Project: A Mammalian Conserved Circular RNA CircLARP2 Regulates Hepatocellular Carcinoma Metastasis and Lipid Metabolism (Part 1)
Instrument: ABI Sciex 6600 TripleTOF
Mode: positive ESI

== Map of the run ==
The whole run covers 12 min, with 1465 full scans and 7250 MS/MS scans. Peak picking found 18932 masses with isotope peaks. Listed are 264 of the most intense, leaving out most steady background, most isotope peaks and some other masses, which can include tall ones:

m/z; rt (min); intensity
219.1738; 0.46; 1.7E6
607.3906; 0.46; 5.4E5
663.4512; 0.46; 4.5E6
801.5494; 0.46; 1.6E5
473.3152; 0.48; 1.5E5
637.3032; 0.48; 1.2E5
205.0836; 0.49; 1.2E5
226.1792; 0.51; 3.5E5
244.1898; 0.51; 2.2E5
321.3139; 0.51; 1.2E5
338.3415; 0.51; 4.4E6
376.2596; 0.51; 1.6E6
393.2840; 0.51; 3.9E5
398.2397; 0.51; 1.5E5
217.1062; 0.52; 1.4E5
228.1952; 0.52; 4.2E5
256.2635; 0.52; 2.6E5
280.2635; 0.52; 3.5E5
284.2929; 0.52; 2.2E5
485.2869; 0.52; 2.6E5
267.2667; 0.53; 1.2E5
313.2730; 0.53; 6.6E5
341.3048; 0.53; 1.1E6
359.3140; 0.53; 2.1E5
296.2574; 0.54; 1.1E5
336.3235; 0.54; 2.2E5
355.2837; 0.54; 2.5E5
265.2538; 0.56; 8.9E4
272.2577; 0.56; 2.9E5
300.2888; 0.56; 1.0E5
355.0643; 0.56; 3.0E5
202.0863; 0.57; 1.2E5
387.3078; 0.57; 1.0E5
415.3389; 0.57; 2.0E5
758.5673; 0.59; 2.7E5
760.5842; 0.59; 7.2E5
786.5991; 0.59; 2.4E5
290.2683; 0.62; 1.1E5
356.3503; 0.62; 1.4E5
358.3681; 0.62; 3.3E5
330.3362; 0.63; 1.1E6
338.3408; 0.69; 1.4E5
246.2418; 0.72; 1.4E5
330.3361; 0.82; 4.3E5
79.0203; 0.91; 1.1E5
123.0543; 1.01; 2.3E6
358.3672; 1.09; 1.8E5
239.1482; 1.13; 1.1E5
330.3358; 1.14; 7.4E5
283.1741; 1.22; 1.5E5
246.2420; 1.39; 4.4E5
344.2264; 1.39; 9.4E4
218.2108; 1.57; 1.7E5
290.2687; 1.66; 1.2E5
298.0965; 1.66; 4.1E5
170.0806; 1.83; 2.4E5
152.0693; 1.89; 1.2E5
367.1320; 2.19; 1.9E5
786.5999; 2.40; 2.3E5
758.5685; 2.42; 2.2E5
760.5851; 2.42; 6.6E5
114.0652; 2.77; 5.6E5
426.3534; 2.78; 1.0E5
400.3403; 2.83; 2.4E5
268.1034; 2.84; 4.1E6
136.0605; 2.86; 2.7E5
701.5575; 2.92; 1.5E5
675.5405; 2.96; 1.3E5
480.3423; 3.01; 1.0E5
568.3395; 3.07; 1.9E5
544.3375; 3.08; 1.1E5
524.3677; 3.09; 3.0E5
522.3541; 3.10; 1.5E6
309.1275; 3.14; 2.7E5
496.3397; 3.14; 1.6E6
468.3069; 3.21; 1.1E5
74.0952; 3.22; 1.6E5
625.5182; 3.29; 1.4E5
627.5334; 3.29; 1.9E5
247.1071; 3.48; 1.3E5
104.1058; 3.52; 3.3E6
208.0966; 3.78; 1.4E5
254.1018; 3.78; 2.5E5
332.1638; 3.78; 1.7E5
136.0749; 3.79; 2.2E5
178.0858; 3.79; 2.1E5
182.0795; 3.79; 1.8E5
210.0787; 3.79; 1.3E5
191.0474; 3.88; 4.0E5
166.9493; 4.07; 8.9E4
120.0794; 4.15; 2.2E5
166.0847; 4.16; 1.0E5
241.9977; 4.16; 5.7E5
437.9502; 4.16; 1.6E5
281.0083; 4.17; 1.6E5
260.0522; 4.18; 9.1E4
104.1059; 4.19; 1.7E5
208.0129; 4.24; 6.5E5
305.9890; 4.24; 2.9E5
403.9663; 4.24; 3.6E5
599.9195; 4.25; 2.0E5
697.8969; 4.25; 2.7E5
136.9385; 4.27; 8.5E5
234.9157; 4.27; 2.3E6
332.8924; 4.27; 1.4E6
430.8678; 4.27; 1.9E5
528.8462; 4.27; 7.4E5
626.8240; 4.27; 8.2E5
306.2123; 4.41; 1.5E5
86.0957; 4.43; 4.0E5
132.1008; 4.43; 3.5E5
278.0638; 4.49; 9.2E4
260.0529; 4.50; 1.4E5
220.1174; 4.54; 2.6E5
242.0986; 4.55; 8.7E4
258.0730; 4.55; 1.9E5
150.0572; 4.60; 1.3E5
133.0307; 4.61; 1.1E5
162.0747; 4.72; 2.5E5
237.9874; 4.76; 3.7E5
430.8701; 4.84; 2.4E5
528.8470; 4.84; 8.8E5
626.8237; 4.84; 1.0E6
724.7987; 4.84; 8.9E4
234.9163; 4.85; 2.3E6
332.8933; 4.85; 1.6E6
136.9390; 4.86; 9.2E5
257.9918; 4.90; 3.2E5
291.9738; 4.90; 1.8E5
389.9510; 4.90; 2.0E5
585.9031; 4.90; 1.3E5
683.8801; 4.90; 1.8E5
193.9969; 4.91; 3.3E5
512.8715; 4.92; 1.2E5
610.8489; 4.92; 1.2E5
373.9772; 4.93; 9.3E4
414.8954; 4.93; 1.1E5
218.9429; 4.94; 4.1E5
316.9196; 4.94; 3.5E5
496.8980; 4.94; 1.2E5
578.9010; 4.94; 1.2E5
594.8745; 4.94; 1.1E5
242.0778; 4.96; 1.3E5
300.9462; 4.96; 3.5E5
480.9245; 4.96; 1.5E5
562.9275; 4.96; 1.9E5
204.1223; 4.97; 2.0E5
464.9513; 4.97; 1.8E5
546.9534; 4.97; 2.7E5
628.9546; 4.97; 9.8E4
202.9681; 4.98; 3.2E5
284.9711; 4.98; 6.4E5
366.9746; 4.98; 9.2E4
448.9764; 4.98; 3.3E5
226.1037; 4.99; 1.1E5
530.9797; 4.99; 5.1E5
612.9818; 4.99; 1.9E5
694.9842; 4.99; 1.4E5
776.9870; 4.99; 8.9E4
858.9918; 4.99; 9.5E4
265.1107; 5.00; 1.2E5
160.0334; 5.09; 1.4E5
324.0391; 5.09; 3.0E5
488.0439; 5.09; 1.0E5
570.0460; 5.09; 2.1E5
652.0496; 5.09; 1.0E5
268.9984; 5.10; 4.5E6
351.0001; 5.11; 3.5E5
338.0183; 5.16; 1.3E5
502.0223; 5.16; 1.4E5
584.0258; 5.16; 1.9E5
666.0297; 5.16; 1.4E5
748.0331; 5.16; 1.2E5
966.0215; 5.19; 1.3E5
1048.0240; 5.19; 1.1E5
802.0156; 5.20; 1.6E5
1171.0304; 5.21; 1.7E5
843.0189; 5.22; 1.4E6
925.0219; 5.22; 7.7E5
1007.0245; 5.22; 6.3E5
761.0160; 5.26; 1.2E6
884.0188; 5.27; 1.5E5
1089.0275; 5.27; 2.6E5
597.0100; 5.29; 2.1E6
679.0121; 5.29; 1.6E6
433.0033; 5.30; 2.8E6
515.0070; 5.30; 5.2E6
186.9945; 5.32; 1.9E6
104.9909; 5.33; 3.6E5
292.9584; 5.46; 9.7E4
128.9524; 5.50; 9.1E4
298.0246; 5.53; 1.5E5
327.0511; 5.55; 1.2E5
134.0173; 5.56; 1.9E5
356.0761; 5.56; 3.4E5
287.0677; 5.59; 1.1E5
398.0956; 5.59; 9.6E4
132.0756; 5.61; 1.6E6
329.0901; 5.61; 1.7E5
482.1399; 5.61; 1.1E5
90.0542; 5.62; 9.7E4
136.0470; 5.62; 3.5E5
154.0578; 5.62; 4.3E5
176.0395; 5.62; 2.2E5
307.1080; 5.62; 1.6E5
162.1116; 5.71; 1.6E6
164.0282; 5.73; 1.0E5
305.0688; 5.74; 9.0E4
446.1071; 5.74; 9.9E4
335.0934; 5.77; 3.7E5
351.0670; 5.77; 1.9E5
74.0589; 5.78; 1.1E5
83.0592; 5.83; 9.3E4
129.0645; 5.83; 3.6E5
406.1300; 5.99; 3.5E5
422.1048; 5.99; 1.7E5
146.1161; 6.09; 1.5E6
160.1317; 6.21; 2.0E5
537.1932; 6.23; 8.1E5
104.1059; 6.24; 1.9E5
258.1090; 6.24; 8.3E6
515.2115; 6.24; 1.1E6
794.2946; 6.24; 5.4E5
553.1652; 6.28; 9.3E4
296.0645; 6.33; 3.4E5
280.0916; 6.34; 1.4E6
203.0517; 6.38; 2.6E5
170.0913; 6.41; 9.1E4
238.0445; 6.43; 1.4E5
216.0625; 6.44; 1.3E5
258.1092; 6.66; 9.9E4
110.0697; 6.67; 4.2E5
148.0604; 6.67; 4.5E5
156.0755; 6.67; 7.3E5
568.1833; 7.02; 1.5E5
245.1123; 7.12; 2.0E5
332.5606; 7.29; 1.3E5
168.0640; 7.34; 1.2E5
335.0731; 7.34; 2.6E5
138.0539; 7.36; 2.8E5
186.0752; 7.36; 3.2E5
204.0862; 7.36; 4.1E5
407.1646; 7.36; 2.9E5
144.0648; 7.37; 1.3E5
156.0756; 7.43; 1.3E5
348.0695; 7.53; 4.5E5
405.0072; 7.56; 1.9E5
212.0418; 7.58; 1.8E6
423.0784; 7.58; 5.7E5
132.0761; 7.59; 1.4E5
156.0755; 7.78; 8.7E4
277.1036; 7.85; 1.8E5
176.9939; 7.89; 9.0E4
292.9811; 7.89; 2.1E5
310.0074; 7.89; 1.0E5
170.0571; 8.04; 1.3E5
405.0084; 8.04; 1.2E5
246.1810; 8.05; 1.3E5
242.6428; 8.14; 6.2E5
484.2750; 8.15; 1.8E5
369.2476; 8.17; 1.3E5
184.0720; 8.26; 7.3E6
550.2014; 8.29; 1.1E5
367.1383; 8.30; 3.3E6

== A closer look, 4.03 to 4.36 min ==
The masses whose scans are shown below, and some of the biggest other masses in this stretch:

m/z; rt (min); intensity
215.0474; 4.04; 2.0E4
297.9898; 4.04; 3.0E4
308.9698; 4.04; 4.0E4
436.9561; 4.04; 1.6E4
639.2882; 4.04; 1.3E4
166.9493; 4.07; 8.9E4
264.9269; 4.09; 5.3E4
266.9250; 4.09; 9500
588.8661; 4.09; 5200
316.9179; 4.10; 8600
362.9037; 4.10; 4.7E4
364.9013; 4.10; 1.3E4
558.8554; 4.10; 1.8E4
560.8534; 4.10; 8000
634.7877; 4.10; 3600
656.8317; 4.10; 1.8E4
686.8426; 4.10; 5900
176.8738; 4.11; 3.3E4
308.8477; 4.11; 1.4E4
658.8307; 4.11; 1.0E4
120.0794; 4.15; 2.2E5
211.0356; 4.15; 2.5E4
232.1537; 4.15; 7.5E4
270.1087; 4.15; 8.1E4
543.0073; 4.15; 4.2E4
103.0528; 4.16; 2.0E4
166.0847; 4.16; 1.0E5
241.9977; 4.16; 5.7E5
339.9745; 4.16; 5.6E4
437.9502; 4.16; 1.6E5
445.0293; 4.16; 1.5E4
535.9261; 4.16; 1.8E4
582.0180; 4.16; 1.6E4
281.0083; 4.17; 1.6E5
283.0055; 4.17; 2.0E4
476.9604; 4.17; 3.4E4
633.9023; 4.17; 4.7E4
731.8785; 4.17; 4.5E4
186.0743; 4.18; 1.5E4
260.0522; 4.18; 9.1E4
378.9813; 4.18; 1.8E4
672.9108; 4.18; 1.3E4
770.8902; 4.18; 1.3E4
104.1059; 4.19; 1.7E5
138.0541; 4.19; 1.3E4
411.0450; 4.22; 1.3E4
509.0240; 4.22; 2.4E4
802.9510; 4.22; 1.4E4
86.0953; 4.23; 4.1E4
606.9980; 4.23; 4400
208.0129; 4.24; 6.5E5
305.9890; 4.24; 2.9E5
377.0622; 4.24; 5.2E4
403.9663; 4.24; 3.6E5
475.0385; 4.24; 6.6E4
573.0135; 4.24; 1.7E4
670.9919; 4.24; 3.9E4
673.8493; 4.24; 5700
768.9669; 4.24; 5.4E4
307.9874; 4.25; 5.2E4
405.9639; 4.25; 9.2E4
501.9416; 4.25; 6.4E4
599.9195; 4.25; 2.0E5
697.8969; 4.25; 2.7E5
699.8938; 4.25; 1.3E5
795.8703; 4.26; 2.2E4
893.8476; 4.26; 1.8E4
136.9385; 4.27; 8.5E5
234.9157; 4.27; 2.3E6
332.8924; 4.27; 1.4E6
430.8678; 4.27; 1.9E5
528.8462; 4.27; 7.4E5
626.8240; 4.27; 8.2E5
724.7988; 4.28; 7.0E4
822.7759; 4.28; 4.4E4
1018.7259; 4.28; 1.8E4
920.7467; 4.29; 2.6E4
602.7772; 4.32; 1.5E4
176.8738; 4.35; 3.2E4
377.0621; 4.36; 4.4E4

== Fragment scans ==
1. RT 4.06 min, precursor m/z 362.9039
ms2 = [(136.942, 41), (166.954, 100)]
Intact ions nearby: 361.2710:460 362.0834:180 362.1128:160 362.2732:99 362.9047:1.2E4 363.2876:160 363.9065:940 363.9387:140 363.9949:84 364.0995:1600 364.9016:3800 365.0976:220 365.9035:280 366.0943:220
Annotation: Reads as inorganic or metal-containing ion.

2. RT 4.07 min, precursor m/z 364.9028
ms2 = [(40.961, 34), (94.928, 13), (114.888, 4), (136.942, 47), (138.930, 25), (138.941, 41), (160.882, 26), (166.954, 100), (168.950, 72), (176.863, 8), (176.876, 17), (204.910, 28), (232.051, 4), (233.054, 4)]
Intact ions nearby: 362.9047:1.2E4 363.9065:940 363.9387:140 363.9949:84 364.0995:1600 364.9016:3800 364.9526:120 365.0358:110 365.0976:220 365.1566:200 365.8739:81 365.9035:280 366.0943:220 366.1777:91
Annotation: Reads as inorganic or metal-containing ion. A better scan would help confirm this.

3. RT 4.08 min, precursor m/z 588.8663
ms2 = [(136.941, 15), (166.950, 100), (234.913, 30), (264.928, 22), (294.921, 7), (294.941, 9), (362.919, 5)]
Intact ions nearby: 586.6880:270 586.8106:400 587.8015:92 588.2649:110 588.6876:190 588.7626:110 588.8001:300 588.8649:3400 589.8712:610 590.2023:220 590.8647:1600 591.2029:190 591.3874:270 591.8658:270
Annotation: Reads as inorganic or metal-containing ion.

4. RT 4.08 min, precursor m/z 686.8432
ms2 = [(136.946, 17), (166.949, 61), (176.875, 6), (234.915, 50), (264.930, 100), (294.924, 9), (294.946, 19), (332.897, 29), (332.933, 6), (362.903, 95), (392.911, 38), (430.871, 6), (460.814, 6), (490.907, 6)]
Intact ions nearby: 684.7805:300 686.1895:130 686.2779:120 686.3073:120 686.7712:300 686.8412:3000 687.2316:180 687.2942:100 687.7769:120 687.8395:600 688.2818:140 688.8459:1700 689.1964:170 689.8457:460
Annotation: Reads as inorganic or metal-containing ion.

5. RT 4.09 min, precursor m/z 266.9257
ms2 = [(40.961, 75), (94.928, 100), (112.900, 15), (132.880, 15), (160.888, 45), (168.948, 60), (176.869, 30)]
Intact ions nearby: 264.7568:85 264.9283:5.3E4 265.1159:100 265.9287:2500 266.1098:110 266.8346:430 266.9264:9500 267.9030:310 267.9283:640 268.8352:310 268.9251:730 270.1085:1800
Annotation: Reads as inorganic or metal-containing ion.

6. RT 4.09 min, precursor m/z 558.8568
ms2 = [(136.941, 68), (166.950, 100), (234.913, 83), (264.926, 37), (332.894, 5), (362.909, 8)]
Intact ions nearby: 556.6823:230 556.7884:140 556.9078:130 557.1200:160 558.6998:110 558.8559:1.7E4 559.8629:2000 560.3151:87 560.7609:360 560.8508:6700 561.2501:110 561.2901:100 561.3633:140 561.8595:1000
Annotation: Reads as inorganic or metal-containing ion.

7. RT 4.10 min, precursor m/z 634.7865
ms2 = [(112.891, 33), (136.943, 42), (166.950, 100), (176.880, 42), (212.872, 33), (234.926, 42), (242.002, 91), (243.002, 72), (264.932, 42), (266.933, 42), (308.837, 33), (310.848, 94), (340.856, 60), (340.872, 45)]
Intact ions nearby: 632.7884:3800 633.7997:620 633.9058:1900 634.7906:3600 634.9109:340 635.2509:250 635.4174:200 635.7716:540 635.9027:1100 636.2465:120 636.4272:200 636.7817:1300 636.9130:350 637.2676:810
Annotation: Reads as inorganic or metal-containing ion.

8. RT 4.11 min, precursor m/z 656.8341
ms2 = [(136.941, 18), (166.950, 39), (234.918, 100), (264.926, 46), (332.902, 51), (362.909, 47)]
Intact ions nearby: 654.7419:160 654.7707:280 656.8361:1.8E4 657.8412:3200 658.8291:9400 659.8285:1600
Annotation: Reads as inorganic or metal-containing ion.

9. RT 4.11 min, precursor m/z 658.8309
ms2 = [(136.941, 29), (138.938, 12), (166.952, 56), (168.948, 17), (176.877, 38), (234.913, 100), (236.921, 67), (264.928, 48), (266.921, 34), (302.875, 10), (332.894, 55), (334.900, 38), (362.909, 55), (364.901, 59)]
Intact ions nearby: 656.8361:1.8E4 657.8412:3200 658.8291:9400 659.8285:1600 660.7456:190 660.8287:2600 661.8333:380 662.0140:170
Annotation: Reads as inorganic or metal-containing ion.

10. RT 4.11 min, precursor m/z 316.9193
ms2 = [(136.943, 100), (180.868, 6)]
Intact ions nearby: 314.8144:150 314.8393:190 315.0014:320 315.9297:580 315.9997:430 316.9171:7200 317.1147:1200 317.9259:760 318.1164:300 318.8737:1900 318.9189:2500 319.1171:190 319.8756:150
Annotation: Reads as salt cluster ion (C4H9O8PNaK2+). A better scan would help confirm this.

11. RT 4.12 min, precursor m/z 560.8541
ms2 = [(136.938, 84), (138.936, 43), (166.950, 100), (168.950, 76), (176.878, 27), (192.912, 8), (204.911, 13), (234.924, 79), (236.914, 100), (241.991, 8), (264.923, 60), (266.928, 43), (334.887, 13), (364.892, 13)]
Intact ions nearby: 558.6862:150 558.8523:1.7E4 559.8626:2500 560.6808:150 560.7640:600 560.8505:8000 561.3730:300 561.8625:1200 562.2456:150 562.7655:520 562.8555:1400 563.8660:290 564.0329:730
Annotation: Reads as inorganic or metal-containing ion.

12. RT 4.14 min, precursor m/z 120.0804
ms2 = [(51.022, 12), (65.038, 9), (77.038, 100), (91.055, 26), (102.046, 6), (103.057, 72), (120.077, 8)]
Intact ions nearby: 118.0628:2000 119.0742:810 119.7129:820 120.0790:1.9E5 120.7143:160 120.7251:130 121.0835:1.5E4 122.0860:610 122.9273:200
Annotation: Composition C8H10N+; not identified further. Class: Benzene and substituted derivatives.
Peak formulas, by exact mass: 51.022 C4H3+; 65.038 C5H5+; 77.038 C6H5+; 91.055 C7H7+

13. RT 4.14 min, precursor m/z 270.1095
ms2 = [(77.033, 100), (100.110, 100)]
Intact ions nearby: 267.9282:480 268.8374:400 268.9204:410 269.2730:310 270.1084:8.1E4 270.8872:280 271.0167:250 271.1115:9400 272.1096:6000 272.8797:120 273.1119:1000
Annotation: Composition C11H21KNO4+; not identified further. This ion alone may not settle the call. Much of the strong signal is not assigned to this ion.

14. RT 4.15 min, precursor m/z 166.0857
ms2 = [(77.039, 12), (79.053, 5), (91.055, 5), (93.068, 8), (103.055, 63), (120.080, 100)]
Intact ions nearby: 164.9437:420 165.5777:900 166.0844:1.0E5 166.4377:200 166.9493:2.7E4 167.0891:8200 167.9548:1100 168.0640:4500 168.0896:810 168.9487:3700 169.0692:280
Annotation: [M+H]+ of Phenylalanine (C9H11NO2); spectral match. NC(Cc1ccccc1)C(=O)O. Class: Organic acids and derivatives > Carboxylic acids and derivatives.
Peak formulas, by exact mass: 77.039 C6H5+ phenyl; 79.053 C6H7+; 91.055 C7H7+ benzyl/tropylium; 103.055 C8H7+; 120.080 C8H10N+ phenylalanine immonium

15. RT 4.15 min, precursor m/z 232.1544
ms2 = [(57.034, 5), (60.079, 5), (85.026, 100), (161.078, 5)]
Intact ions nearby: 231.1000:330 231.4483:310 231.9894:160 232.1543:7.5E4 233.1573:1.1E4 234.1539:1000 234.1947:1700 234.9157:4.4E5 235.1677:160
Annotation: Composition C11H22NO4+; not identified further. A better scan would help confirm this. Much of the strong signal is not assigned to this ion.

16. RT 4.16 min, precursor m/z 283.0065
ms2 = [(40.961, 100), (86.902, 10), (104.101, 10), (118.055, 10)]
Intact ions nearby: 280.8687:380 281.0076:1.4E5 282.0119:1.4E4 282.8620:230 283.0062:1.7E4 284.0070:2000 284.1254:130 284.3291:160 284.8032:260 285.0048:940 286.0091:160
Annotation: Reads as inorganic or metal-containing ion.

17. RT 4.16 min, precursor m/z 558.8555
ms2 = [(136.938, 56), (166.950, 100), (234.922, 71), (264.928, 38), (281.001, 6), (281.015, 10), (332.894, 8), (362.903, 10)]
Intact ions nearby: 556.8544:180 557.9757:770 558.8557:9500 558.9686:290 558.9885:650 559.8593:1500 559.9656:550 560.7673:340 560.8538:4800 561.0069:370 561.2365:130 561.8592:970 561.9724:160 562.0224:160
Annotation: Reads as inorganic or metal-containing ion.

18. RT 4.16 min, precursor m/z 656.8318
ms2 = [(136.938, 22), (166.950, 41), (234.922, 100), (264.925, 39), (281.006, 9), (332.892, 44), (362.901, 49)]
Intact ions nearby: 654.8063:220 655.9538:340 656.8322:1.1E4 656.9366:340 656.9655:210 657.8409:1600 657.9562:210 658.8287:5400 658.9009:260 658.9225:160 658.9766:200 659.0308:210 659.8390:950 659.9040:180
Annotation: Reads as inorganic or metal-containing ion.

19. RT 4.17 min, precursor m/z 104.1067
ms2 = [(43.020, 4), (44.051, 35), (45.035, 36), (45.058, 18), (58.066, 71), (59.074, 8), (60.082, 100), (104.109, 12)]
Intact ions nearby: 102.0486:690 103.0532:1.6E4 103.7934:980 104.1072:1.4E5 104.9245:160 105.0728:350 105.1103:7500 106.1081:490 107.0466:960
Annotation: Choline, C5H14NO, [M]+, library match (level 2). SMILES C[N+](C)(C)CCO. Compound class: Organonitrogen compounds.
Peak formulas, by exact mass: 58.066 C3H8N+ dimethyliminium; 60.082 C3H10N+ protonated trimethylamine

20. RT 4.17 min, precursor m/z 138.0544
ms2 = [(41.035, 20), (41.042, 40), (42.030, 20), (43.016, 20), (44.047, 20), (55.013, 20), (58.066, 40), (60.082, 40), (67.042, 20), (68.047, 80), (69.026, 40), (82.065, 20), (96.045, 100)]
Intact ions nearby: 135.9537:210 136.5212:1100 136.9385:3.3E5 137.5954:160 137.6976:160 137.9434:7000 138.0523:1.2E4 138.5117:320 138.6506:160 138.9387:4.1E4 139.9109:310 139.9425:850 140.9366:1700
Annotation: Composition C7H8NO2+; not identified further. A better scan would help confirm this. Much of the strong signal is not assigned to this ion.

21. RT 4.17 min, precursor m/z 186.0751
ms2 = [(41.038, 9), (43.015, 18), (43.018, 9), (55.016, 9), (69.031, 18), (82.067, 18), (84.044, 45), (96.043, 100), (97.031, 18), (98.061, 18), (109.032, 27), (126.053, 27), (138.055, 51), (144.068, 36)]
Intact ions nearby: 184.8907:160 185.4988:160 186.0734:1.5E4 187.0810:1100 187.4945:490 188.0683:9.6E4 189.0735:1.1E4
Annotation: Composition C8H12NO4+; not identified further. A better scan would help confirm this.

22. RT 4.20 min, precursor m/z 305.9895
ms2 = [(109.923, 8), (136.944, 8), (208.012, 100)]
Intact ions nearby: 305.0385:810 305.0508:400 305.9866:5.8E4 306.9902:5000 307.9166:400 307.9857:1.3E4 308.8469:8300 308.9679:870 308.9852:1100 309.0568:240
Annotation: Likely formula C7H11NO7P2 ([M+Na]+, ion C7H11NNaO7P2+). A better scan would help confirm this.
Candidates for C7H11NO7P2 [M+Na]+, with the chance of each: Risedronate, O=P(O)(O)C(O)(Cc1cccnc1)P(=O)(O)O: 0.23; (1-phosphonooxy-2-pyridin-3-ylethyl)phosphonic acid, O=P(O)(O)OC(Cc1cccnc1)P(=O)(O)O: 0.10; O=P(O)(O)OC(Cc1ccccn1)P(=O)(O)O (in silico): 0.03; not listed: 0.64
Peak formulas, by exact mass: 208.012 C7H8NNaO3P+

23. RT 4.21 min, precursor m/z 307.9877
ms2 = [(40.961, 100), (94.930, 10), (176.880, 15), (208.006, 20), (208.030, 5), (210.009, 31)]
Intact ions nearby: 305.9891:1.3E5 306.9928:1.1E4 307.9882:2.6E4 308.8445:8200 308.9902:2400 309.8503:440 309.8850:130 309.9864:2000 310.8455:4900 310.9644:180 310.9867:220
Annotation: Reads as inorganic or metal-containing ion.

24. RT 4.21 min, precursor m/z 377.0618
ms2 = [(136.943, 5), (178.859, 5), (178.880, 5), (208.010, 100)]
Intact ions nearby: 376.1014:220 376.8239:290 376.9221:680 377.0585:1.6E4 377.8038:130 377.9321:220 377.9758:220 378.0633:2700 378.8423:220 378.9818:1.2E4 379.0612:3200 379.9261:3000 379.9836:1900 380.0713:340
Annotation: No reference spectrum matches. Formula candidates: C16H13N2O9+ 0.10.

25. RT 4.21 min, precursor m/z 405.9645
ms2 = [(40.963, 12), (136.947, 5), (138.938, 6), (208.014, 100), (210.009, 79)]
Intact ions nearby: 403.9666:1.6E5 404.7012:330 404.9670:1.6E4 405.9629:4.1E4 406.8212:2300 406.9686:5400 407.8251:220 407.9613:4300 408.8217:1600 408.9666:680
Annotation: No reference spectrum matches. Formula candidates: C11H8N3O10S2+ 0.15.

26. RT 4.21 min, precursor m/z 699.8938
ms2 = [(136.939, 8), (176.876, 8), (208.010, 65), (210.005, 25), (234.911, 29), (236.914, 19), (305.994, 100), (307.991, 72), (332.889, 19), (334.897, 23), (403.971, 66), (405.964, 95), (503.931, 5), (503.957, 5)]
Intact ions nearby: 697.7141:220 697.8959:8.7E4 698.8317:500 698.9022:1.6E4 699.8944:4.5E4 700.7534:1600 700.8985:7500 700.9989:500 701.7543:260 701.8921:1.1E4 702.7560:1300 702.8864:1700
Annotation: Reads as inorganic or metal-containing ion.

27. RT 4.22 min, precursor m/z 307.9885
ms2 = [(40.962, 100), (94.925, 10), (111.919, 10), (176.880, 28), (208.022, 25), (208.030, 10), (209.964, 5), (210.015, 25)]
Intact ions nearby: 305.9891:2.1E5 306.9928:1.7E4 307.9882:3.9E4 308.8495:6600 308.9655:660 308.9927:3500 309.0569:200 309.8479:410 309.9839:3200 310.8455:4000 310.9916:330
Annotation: Reads as inorganic or metal-containing ion.

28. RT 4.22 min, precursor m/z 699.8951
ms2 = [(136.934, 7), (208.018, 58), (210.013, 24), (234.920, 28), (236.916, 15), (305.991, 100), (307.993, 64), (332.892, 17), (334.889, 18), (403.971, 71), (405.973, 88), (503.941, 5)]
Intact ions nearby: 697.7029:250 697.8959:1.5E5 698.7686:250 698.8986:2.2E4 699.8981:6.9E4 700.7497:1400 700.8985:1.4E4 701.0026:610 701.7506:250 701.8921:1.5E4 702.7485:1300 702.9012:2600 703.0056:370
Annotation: Reads as inorganic or metal-containing ion.

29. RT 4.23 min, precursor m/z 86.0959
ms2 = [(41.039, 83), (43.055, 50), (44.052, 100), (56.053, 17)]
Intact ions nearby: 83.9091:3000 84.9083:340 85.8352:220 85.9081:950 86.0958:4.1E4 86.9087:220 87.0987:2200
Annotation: Composition C5H12N+; not identified further. May be an in-source fragment.
Peak formulas, by exact mass: 41.039 C3H5+; 43.055 C3H7+

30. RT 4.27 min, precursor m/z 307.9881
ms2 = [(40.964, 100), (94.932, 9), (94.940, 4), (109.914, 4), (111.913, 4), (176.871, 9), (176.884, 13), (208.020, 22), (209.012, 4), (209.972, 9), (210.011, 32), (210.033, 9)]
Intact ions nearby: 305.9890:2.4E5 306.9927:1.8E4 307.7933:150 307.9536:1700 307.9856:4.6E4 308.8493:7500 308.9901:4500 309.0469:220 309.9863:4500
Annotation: Reads as inorganic or metal-containing ion.

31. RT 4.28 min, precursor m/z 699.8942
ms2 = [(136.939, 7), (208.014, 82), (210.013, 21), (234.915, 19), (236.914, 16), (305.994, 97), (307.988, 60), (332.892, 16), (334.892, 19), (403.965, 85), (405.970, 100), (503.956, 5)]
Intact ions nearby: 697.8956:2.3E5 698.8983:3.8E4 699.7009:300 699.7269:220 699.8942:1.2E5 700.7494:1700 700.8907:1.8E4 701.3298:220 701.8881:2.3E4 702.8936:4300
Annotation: Reads as inorganic or metal-containing ion.

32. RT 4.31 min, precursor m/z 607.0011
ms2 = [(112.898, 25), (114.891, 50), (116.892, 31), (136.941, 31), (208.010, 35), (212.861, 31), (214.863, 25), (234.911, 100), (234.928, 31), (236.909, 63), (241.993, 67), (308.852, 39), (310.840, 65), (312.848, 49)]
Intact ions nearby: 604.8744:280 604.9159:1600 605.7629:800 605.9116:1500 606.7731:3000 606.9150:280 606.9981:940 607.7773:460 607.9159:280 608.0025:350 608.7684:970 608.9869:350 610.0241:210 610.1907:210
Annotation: Reads as inorganic or metal-containing ion. The spectrum may be mixed.

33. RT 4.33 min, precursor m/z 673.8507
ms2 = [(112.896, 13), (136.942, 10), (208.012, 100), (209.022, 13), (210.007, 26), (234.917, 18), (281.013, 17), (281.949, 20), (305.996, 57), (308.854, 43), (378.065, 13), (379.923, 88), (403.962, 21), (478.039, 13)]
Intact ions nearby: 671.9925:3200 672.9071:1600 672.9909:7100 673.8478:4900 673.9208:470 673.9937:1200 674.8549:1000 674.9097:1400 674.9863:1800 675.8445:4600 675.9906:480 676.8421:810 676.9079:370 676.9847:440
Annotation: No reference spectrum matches. Formula candidates: C14H16BrCl2KNO18+ 0.57. The first would be C14H16BrCl2NO18 as [M+K]+.

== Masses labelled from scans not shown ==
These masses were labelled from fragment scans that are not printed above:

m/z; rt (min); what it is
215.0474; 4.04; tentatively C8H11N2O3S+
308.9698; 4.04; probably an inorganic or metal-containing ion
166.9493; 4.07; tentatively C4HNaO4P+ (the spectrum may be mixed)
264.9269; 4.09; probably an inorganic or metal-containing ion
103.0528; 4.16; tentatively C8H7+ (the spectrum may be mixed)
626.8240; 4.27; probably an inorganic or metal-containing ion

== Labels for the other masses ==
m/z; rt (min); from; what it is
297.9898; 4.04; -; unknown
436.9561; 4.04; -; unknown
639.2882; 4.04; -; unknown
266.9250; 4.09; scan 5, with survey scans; probably an isotope peak of 264.9269
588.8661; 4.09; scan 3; probably an inorganic or metal-containing ion
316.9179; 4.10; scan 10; probably a salt cluster ion
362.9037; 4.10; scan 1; probably an inorganic or metal-containing ion
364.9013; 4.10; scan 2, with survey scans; probably an isotope peak of 362.9037
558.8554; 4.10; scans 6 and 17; probably an inorganic or metal-containing ion
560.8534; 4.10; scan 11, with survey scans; probably an isotope peak of 558.8554
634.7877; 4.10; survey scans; probably an isotope peak of 632.7900
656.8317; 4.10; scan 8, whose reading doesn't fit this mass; unknown
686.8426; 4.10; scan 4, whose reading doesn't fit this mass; unknown
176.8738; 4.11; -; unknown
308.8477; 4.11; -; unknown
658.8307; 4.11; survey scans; probably an isotope peak of 656.8317
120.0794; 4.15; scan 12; C8H10N+
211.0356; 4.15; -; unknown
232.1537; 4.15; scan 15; probably C11H22NO4+ (the spectrum may be mixed)
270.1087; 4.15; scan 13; probably C11H21KNO4+ (the spectrum may be mixed)
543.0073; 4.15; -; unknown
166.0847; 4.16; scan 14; putatively Phenylalanine, C9H11NO2 [M+H]+
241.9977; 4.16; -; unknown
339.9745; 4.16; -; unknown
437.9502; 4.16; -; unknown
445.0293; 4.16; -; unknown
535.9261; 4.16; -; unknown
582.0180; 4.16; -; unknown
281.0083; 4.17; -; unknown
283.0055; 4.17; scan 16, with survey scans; probably an isotope peak of 281.0083
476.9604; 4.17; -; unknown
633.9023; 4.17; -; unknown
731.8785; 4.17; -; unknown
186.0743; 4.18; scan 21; probably C8H12NO4+
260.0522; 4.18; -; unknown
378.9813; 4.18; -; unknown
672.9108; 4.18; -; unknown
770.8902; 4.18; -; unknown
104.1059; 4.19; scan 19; putatively Choline, C5H14NO [M]+
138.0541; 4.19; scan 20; probably C7H8NO2+ (the spectrum may be mixed)
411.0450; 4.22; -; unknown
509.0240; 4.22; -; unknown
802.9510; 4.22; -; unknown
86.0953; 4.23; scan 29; C5H12N+
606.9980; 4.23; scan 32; probably an inorganic or metal-containing ion
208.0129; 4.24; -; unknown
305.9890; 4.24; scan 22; probably C7H11NO7P2 [M+Na]+
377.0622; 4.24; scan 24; unknown
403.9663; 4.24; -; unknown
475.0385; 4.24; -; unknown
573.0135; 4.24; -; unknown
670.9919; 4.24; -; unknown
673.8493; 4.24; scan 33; unknown
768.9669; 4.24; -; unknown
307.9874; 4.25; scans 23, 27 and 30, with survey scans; probably an isotope peak of 305.9890
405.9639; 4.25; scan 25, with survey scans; probably an isotope peak of 403.9663
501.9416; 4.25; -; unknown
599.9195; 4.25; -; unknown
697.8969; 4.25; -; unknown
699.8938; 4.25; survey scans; probably an isotope peak of 697.8969
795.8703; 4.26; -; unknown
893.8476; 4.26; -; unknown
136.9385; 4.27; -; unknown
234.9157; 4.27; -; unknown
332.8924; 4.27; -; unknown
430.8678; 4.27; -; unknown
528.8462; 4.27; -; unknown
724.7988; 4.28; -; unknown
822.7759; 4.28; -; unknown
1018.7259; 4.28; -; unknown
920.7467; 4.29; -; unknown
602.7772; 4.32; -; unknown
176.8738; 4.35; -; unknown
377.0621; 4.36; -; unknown